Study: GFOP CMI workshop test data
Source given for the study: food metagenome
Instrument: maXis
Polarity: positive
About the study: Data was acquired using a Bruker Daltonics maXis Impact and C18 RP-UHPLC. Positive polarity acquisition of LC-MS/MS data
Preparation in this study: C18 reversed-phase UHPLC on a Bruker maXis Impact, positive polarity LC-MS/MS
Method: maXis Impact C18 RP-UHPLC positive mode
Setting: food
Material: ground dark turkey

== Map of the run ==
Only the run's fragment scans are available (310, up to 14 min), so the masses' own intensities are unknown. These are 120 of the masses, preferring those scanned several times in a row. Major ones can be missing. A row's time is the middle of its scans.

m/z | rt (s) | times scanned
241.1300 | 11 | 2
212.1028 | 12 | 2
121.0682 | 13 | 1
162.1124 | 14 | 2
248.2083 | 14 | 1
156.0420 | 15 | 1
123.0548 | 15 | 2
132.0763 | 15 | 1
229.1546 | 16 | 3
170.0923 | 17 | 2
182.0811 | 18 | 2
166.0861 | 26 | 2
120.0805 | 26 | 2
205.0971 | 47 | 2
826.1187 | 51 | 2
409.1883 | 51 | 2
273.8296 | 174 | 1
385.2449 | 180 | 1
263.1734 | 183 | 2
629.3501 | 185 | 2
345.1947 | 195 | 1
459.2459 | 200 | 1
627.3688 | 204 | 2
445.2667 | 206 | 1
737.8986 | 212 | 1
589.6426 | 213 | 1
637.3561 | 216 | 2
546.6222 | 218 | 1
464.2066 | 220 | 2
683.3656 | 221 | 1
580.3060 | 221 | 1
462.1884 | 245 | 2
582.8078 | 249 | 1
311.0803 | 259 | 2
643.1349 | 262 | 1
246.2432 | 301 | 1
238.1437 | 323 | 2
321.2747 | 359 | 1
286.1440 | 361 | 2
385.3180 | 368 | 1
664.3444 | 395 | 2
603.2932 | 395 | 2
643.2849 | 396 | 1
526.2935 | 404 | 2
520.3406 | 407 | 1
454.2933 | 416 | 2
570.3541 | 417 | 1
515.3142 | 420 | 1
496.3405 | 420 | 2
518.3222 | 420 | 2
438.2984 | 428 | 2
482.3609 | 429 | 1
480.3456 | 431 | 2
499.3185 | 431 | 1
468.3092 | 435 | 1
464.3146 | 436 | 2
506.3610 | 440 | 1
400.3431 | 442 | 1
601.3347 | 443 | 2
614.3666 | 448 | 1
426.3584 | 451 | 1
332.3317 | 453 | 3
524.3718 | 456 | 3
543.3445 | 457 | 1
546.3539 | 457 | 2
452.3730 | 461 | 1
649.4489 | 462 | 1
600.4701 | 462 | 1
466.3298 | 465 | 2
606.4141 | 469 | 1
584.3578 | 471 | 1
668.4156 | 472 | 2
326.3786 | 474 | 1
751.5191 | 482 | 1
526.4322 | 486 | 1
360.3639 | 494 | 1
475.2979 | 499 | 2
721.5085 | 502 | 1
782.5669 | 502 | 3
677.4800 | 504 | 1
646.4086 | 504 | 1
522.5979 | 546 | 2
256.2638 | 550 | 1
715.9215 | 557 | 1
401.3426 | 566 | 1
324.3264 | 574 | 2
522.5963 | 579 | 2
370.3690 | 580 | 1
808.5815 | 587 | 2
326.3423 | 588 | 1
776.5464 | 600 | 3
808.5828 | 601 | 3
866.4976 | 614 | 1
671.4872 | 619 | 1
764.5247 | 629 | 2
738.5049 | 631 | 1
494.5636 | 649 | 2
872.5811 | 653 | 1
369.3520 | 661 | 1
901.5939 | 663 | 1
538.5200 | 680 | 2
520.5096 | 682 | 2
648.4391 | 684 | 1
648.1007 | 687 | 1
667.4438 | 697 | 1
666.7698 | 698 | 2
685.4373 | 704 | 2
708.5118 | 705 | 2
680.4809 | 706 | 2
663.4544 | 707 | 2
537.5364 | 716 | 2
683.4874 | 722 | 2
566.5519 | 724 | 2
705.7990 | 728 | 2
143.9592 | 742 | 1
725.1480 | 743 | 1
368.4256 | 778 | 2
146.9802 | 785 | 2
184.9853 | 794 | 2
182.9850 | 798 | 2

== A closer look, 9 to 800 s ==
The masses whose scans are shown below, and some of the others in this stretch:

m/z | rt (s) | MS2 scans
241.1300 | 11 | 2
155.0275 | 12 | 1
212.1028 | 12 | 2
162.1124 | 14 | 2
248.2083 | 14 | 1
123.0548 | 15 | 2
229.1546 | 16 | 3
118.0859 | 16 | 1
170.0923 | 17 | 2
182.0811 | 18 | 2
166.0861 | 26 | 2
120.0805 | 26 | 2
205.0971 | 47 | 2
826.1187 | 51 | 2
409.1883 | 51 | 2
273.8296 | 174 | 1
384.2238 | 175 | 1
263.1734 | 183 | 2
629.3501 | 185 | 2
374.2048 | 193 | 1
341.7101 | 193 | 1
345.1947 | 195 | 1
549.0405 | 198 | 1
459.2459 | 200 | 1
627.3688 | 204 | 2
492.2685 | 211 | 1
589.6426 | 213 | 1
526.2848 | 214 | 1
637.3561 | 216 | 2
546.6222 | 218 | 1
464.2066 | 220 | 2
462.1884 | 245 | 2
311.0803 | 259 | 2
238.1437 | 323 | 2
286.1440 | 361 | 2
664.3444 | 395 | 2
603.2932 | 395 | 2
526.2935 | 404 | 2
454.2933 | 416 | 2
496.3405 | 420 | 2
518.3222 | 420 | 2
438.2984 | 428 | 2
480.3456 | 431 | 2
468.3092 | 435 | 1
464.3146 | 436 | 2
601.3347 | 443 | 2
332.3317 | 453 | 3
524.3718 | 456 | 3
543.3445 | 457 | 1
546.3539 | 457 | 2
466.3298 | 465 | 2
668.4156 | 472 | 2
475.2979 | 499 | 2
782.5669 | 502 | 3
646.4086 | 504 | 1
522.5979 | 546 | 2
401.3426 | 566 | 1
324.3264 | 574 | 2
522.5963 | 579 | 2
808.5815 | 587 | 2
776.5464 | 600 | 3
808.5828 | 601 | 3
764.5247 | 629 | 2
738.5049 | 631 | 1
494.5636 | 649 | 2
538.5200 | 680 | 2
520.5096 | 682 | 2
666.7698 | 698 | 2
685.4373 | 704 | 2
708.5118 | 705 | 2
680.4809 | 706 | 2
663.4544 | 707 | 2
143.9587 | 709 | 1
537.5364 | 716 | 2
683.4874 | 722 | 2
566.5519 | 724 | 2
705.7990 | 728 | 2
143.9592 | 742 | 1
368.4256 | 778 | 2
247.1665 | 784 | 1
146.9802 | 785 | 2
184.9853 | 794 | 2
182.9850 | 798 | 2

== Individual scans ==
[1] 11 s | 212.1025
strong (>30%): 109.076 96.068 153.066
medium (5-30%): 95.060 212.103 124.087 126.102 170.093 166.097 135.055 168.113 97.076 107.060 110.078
[M+H]+ of C9H13N3O3, probably N-Acetyl-3-methylhistidine, CC(=O)NC(Cc1cncn1C)C(=O)O.
Chance of each structure for C9H13N3O3 [M+H]+:
- 78% N-Acetyl-3-methylhistidine, CC(=O)NC(Cc1cncn1C)C(=O)O
- 3% N-Acetyl-1-methyl-histidine, CC(=O)NC(Cc1cn(C)cn1)C(=O)O
- 19% not listed
Peaks:
- 212.103 = precursor
- 170.093 = C7H12N3O2+ (loss of C2H2O)
- 168.113 = C8H14N3O+ (loss of CO2)
- 166.097 = C8H12N3O+ (loss of CH2O2)
- 153.066 = C7H9N2O2+ from *C(Cc1cncn1C)C(=O)O
- 135.055 = C7H7N2O+ (loss of C2H7NO2)
- 126.102 = C6H12N3+ (loss of C3H2O3)
- 124.087 = C6H10N3+ (loss of C3H4O3)
- 109.076 = C6H9N2+
- 107.060 = C6H7N2+
- 97.076 = C5H9N2+ from *Cc1cncn1C
- 95.060 = C5H7N2+ from *Cc1cncn1C

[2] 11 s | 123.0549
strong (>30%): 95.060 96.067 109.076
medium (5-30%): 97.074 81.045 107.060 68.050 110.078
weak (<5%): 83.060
[M+H]+ of C6H6N2O, probably Nicotinamide, NC(=O)c1cccnc1. Likely class: Pyridines and derivatives.
Chance of each structure for C6H6N2O [M+H]+:
- 73% Nicotinamide, NC(=O)c1cccnc1
- 8% 1,4-dihydrofuro[3,4-b]pyrrol-6-imine, N=C1OCc2cc[nH]c21
- 6% Isonicotinamide, NC(=O)c1ccncc1
- 3% 4H-furo[3,2-b]pyrrol-2-amine, Nc1cc2[nH]ccc2o1
- 10% not listed
Peaks:
- 95.060 = C5H7N2+ (loss of CO)
- 81.045 = C4H5N2+ (loss of C2H2O)
- 68.050 = C4H6N+ (loss of C2HNO)

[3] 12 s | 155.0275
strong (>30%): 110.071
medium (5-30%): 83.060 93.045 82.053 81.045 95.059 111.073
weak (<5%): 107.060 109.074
By mass alone: 93.045 C5H5N2+, 83.060 C4H7N2+, 81.045 C4H5N2+. Formula: undetermined. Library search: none.

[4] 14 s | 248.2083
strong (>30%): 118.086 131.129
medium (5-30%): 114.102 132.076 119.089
Formula candidates: C10H26N5O2+ 0.61. Top candidate: [M+H]+ of C10H25N5O2. Under C10H26N5O2+: fragment formulas: 132.076 C4H10N3O2+, 131.129 C5H15N4+, 118.086 C5H12NO2+, 114.102 C5H12N3+. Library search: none.

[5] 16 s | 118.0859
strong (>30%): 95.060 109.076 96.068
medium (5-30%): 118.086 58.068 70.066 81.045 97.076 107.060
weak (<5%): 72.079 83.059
Formula: undetermined. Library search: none.

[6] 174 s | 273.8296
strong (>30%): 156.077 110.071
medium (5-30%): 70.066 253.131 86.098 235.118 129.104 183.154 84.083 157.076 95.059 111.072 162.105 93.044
By mass alone: 70.066 C4H8N+. Possible markers: 70.066 (proline immonium). Formula: undetermined. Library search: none.

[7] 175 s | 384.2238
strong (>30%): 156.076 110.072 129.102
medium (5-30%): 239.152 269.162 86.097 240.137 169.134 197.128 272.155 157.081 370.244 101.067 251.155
Likely formula C17H29N5O5 ([M+H]+, ion C17H30N5O5+).
Chance of each structure for C17H29N5O5 [M+H]+:
- 14% CC(C)CC(NC(=O)C(N)C(C)CO)C(=O)NC(Cc1cnc[nH]1)C(=O)O (in silico)
- 4% CCC(C)C(NC(=O)C(N)C(C)CO)C(=O)NC(Cc1cnc[nH]1)C(=O)O (in silico)
- 82% not listed
Peaks:
- 239.152 = C13H21NO3+•
- 197.128 = C10H17N2O2+
- 169.134 = C9H17N2O+
- 156.076 = C6H10N3O2+
- 129.102 = C6H13N2O+
- 110.072 = C5H8N3+
- 86.097 = C5H12N+

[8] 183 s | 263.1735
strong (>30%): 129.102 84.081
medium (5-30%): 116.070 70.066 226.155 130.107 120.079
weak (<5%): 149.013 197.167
By mass alone: 129.102 C6H13N2O+, 116.070 C5H10NO2+, 84.081 C5H10N+, 70.066 C4H8N+. Possible markers: 84.081 (lysine or pipecolate immonium), 70.066 (proline immonium). Formula: undetermined. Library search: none.

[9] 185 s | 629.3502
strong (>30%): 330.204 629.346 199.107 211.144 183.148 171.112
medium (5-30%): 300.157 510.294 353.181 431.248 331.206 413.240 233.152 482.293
Formula: undetermined. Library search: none.

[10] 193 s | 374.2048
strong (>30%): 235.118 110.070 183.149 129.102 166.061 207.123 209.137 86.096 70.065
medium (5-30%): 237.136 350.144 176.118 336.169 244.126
By mass alone: 110.070 C5H8N3+, 86.096 C5H12N+, 70.065 C4H8N+. Possible markers: 110.070 (histidine immonium), 86.096 (leucine or isoleucine immonium), 70.065 (proline immonium). Formula: undetermined. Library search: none.

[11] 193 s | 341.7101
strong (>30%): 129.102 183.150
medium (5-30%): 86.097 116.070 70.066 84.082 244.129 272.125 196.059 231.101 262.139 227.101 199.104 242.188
By mass alone: 116.070 C5H10NO2+, 86.097 C5H12N+, 84.082 C5H10N+, 70.066 C4H8N+. Possible markers: 86.097 (leucine or isoleucine immonium), 84.082 (lysine or pipecolate immonium), 70.066 (proline immonium). Formula: undetermined. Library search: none.

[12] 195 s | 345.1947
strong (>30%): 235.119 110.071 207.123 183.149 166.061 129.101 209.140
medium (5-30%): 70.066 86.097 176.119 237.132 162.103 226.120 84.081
By mass alone: 110.071 C5H8N3+, 86.097 C5H12N+, 84.081 C5H10N+, 70.066 C4H8N+. Possible markers: 110.071 (histidine immonium), 86.097 (leucine or isoleucine immonium), 84.081 (lysine or pipecolate immonium). Formula: undetermined. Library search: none.

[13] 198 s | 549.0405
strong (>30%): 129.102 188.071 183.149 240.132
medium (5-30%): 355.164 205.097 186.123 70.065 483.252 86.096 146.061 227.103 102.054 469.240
By mass alone: 102.054 C4H8NO2+, 86.096 C5H12N+, 70.065 C4H8N+. Possible markers: 86.096 (leucine or isoleucine immonium), 70.065 (proline immonium). Formula: undetermined. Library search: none.

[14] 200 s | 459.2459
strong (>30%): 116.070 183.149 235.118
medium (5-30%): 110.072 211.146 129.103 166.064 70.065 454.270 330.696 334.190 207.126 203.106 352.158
By mass alone: 129.103 C6H13N2O+, 116.070 C5H10NO2+, 70.065 C4H8N+. Possible markers: 70.065 (proline immonium). Formula: undetermined. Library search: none.

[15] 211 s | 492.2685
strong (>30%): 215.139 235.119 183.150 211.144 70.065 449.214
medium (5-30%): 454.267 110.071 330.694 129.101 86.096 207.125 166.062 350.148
By mass alone: 110.071 C5H8N3+, 86.096 C5H12N+, 70.065 C4H8N+. Possible markers: 110.071 (histidine immonium), 86.096 (leucine or isoleucine immonium), 70.065 (proline immonium). Formula: undetermined. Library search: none.

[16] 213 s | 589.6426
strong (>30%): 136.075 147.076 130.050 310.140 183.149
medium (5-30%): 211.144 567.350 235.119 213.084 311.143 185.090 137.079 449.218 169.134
By mass alone: 169.134 C9H17N2O+, 147.076 C5H11N2O3+, 130.050 C5H8NO3+. Formula: undetermined. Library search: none.

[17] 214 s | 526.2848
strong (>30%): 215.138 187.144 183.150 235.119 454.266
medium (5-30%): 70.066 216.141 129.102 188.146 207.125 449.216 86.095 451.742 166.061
By mass alone: 70.066 C4H8N+. Possible markers: 70.066 (proline immonium). Formula: undetermined. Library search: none.

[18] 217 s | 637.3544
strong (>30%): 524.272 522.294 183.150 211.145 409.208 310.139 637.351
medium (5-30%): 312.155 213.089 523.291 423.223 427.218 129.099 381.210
Formula: undetermined. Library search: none.

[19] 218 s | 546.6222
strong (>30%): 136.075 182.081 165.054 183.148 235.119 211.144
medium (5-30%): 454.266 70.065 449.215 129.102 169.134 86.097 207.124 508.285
By mass alone: 169.134 C9H17N2O+, 86.097 C5H12N+, 70.065 C4H8N+. Possible markers: 86.097 (leucine or isoleucine immonium), 70.065 (proline immonium). Formula: undetermined. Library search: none.

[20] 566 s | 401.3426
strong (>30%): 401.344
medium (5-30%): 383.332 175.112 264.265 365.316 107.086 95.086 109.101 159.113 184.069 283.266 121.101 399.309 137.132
Precursor loses H2O to 383.332. By mass alone: 159.113 C7H15N2O2+, 137.132 C10H17+, 121.101 C9H13+, 109.101 C8H13+, 95.086 C7H11+. Formula: undetermined. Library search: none.

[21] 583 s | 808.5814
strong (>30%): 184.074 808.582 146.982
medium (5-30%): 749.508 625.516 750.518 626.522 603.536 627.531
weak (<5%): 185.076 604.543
A weak lead: PC 38:6, C46H80NO8P, [M+H]+. What was isolated is the M+2 isotope of that ion.

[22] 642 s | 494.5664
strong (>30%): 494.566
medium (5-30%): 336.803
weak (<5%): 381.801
Best ion formula, uncertain: C34H72N+. A better scan would help confirm this.

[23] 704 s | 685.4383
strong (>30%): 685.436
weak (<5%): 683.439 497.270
Ion formula C42H63NaO4P+; adduct and structure open. This ion alone may not settle the call.

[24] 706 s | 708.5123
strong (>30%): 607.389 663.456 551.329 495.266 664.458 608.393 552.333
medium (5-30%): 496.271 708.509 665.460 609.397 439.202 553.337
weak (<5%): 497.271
Formula candidates: C44H71NO4P+ 0.14. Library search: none.

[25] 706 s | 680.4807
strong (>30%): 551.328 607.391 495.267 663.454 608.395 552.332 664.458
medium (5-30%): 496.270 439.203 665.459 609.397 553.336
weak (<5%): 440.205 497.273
[M+NH4]+ of C42H63O4P, probably Tris(2,4-di-tert-butylphenyl)phosphate, CC(C)(C)c1ccc(OP(=O)(Oc2ccc(C(C)(C)C)cc2C(C)(C)C)Oc2ccc(C(C)(C)C)cc2C(C)(C)C)c(C(C)(C)C)c1.
Chance of each structure for C42H63O4P [M+NH4]+:
- 80% Tris(2,4-di-tert-butylphenyl)phosphate, CC(C)(C)c1ccc(OP(=O)(Oc2ccc(C(C)(C)C)cc2C(C)(C)C)Oc2ccc(C(C)(C)C)cc2C(C)(C)C)c(C(C)(C)C)c1
- 20% not listed
Peaks:
- 664.458 = C42H65O4P+•
- 663.454 = C42H64O4P+ (loss of NH3)
- 607.391 = C38H56O4P+ (loss of C4H11N)
- 551.328 = C34H48O4P+
- 495.267 = C30H40O4P+
- 439.203 = C26H32O4P+

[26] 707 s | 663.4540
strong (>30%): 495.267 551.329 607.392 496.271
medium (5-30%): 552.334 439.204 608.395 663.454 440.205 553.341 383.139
Elutes with scan 25, and together they fit one molecule, C42H63O4P, as [M+NH4]+ there and [M+H]+ here. Tris(2,4-di-tert-butylphenyl)phosphate, C42H63O4P, [M+H]+, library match (level 2). SMILES c1(C(C)(C)C)ccc(OP(=O)(Oc2ccc(C(C)(C)C)cc2C(C)(C)C)Oc2ccc(C(C)(C)C)cc2C(C)(C)C)c(C(C)(C)C)c1.
Peaks:
- 663.454 = precursor
- 607.392 = C38H56O4P+ (loss of C4H8)
- 553.341 = C34H50O4P+
- 551.329 = C34H48O4P+
- 495.267 = C30H40O4P+
- 439.204 = C26H32O4P+
- 383.139 = C22H24O4P+

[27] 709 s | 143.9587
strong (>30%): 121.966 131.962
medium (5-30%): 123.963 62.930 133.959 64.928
Likely inorganic or metal-containing ion.

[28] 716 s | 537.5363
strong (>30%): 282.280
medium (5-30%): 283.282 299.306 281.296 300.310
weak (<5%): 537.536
Tentatively N-[2-(hexadecanoylamino)ethyl]hexadecanamide, CCCCCCCCCCCCCCCC(=O)NCCNC(=O)CCCCCCCCCCCCCCC or a related isomer (C34H68N2O2, [M+H]+). Likely class: Fatty Acyls.
Peaks:
- 537.536 = precursor
- 299.306 = C18H39N2O+
- 282.280 = C18H36NO+
- 281.296 = C18H37N2+

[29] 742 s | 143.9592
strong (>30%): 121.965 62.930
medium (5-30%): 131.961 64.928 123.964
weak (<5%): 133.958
Likely inorganic or metal-containing ion.

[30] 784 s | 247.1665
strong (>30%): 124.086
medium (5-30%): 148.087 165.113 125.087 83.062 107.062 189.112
Best ion formula, uncertain: C12H19N6+.
Peaks:
- 165.113 = C8H13N4+ (loss of C4H6N2)
- 148.087 = C8H10N3+ (loss of C4H9N3)
- 124.086 = C6H10N3+

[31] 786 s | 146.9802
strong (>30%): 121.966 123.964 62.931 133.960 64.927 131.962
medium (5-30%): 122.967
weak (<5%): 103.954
Likely inorganic or metal-containing ion.

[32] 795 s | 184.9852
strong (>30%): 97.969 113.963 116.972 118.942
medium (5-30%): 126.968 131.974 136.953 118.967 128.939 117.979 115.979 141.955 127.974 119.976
Likely inorganic or metal-containing ion.

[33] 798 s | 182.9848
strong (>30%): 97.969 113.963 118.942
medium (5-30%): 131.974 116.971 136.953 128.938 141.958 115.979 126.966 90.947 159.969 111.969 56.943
Likely inorganic or metal-containing ion.

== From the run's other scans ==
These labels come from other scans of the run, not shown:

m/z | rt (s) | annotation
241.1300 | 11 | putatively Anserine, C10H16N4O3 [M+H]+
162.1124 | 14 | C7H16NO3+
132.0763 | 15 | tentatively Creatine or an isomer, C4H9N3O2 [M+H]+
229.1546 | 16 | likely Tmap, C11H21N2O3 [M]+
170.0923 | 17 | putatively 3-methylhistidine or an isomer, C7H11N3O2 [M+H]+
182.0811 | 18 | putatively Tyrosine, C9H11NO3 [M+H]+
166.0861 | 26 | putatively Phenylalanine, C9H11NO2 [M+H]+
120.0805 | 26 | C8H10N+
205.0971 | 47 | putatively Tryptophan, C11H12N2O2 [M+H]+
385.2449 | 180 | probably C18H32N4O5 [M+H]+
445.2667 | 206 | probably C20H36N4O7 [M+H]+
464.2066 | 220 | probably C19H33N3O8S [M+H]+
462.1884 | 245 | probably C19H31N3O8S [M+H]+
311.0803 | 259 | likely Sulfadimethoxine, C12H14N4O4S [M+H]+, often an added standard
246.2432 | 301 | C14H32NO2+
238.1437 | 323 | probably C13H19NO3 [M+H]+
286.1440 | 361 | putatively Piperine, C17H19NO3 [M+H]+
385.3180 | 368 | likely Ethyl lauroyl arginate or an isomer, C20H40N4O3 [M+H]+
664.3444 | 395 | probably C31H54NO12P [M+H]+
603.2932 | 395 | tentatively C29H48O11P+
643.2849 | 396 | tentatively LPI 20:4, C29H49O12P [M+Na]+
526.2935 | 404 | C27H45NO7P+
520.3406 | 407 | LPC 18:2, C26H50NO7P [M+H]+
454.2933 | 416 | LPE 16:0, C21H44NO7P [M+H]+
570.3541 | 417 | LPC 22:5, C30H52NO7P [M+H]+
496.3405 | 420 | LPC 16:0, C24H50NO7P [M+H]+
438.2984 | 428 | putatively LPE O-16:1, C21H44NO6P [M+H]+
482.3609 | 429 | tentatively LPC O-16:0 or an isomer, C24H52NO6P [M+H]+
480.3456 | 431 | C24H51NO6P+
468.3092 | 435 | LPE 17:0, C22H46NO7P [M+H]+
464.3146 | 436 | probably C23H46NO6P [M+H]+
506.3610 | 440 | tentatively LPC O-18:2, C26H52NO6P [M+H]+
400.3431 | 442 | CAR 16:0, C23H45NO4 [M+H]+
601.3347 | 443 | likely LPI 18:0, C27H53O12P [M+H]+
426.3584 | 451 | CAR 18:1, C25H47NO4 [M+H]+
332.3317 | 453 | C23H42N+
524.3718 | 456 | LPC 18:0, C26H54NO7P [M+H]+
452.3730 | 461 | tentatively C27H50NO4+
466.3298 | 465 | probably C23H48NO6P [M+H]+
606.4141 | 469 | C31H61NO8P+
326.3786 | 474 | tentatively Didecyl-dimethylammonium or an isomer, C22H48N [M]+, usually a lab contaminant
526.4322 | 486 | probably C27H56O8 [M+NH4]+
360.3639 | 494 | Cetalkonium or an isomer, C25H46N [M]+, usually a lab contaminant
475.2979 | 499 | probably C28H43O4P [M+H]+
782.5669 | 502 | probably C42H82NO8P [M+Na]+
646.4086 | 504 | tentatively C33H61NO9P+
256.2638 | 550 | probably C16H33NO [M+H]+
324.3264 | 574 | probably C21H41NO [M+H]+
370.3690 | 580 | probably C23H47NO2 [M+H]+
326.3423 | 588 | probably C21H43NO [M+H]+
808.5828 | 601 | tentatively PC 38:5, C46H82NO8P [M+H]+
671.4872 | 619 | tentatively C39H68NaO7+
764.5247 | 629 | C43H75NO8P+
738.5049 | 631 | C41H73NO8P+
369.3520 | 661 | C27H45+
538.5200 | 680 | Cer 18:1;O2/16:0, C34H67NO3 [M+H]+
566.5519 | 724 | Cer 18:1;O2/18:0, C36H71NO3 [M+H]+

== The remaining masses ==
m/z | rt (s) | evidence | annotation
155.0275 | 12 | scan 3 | unlabelled
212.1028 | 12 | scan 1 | likely N-Acetyl-3-methylhistidine, C9H13N3O3 [M+H]+
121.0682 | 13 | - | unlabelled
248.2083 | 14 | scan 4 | unlabelled
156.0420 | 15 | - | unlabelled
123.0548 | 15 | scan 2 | likely Nicotinamide, C6H6N2O [M+H]+
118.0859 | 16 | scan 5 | unlabelled
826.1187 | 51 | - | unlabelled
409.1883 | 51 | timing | probably [2M+H]+ of the molecule that gives 205.0971 (putatively Tryptophan)
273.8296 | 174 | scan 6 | unlabelled
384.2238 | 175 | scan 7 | probably C17H29N5O5 [M+H]+
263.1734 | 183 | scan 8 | unlabelled
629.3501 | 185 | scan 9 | unlabelled
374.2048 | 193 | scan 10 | unlabelled
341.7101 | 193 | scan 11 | unlabelled
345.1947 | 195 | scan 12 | unlabelled
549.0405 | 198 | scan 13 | unlabelled
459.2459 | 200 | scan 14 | unlabelled
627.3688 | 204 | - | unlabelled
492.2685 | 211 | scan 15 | unlabelled
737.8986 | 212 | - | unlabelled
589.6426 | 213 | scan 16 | unlabelled
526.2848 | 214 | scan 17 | unlabelled
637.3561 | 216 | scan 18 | unlabelled
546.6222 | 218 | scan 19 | unlabelled
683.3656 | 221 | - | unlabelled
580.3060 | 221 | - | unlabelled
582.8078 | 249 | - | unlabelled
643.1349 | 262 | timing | probably [2M+Na]+ of the molecule that gives 311.0803 (likely Sulfadimethoxine), often an added standard
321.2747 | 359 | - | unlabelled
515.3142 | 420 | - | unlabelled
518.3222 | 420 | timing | probably [M+Na]+ of the molecule that gives 496.3405 (LPC 16:0)
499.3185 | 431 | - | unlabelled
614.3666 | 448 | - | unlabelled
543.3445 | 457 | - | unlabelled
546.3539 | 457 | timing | probably [M+Na]+ of the molecule that gives 524.3718 (LPC 18:0)
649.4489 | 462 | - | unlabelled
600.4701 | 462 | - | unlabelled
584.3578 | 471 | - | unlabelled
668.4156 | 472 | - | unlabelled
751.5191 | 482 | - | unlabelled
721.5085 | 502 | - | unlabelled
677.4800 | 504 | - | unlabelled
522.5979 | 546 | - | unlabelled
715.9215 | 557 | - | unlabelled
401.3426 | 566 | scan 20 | unlabelled
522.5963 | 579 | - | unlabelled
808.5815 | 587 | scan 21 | perhaps an isotope peak of C46H81NO8P+
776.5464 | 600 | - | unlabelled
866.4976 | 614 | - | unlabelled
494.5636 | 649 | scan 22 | tentatively C34H72N+
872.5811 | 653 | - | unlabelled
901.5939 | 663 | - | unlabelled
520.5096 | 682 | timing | probably [M+H-H2O]+ of the molecule that gives 538.5200 (Cer 18:1;O2/16:0)
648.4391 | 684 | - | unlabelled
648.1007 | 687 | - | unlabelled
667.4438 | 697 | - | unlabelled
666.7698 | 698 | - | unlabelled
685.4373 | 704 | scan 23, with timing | probably [M+Na]+ of the molecule that gives 663.4544 (putatively Tris(2,4-di-tert-butylphenyl)phosphate), usually a lab contaminant
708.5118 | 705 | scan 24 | unlabelled
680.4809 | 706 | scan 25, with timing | probably [M+NH4]+ of the molecule that gives 663.4544 (putatively Tris(2,4-di-tert-butylphenyl)phosphate), usually a lab contaminant
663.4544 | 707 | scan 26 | putatively Tris(2,4-di-tert-butylphenyl)phosphate, C42H63O4P [M+H]+, usually a lab contaminant
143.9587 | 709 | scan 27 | probably an inorganic or metal-containing ion
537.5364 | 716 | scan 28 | tentatively N-[2-(hexadecanoylamino)ethyl]hexadecanamide or an isomer, C34H68N2O2 [M+H]+, usually a lab contaminant
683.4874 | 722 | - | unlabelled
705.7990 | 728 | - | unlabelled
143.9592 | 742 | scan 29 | probably an inorganic or metal-containing ion
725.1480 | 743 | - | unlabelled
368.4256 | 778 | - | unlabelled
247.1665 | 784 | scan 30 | tentatively C12H19N6+
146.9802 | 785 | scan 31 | probably an inorganic or metal-containing ion
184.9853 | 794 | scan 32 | probably an inorganic or metal-containing ion
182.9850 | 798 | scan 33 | probably an inorganic or metal-containing ion

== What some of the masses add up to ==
- At 47 s, 2 masses probably come from one molecule, putatively Tryptophan (C11H12N2O2): 205.0971 [M+H]+ and 409.1883 [2M+H]+.
- At 259 s, 2 masses probably come from one molecule, likely Sulfadimethoxine (C12H14N4O4S), often an added standard: 311.0803 [M+H]+ and 643.1349 [2M+Na]+.
- At 420 s, 2 masses probably come from one molecule, LPC 16:0 (C24H50NO7P): 496.3405 [M+H]+ and 518.3222 [M+Na]+.
- At 456 s, 2 masses probably come from one molecule, LPC 18:0 (C26H54NO7P): 524.3718 [M+H]+ and 546.3539 [M+Na]+.
- At 680 s, 2 masses probably come from one molecule, Cer 18:1;O2/16:0 (C34H67NO3): 538.5200 [M+H]+ and 520.5096 [M+H-H2O]+.
- At 707 s, 3 masses probably come from one molecule, putatively Tris(2,4-di-tert-butylphenyl)phosphate (C42H63O4P), usually a lab contaminant: 663.4544 [M+H]+, 685.4373 [M+Na]+ and 680.4809 [M+NH4]+.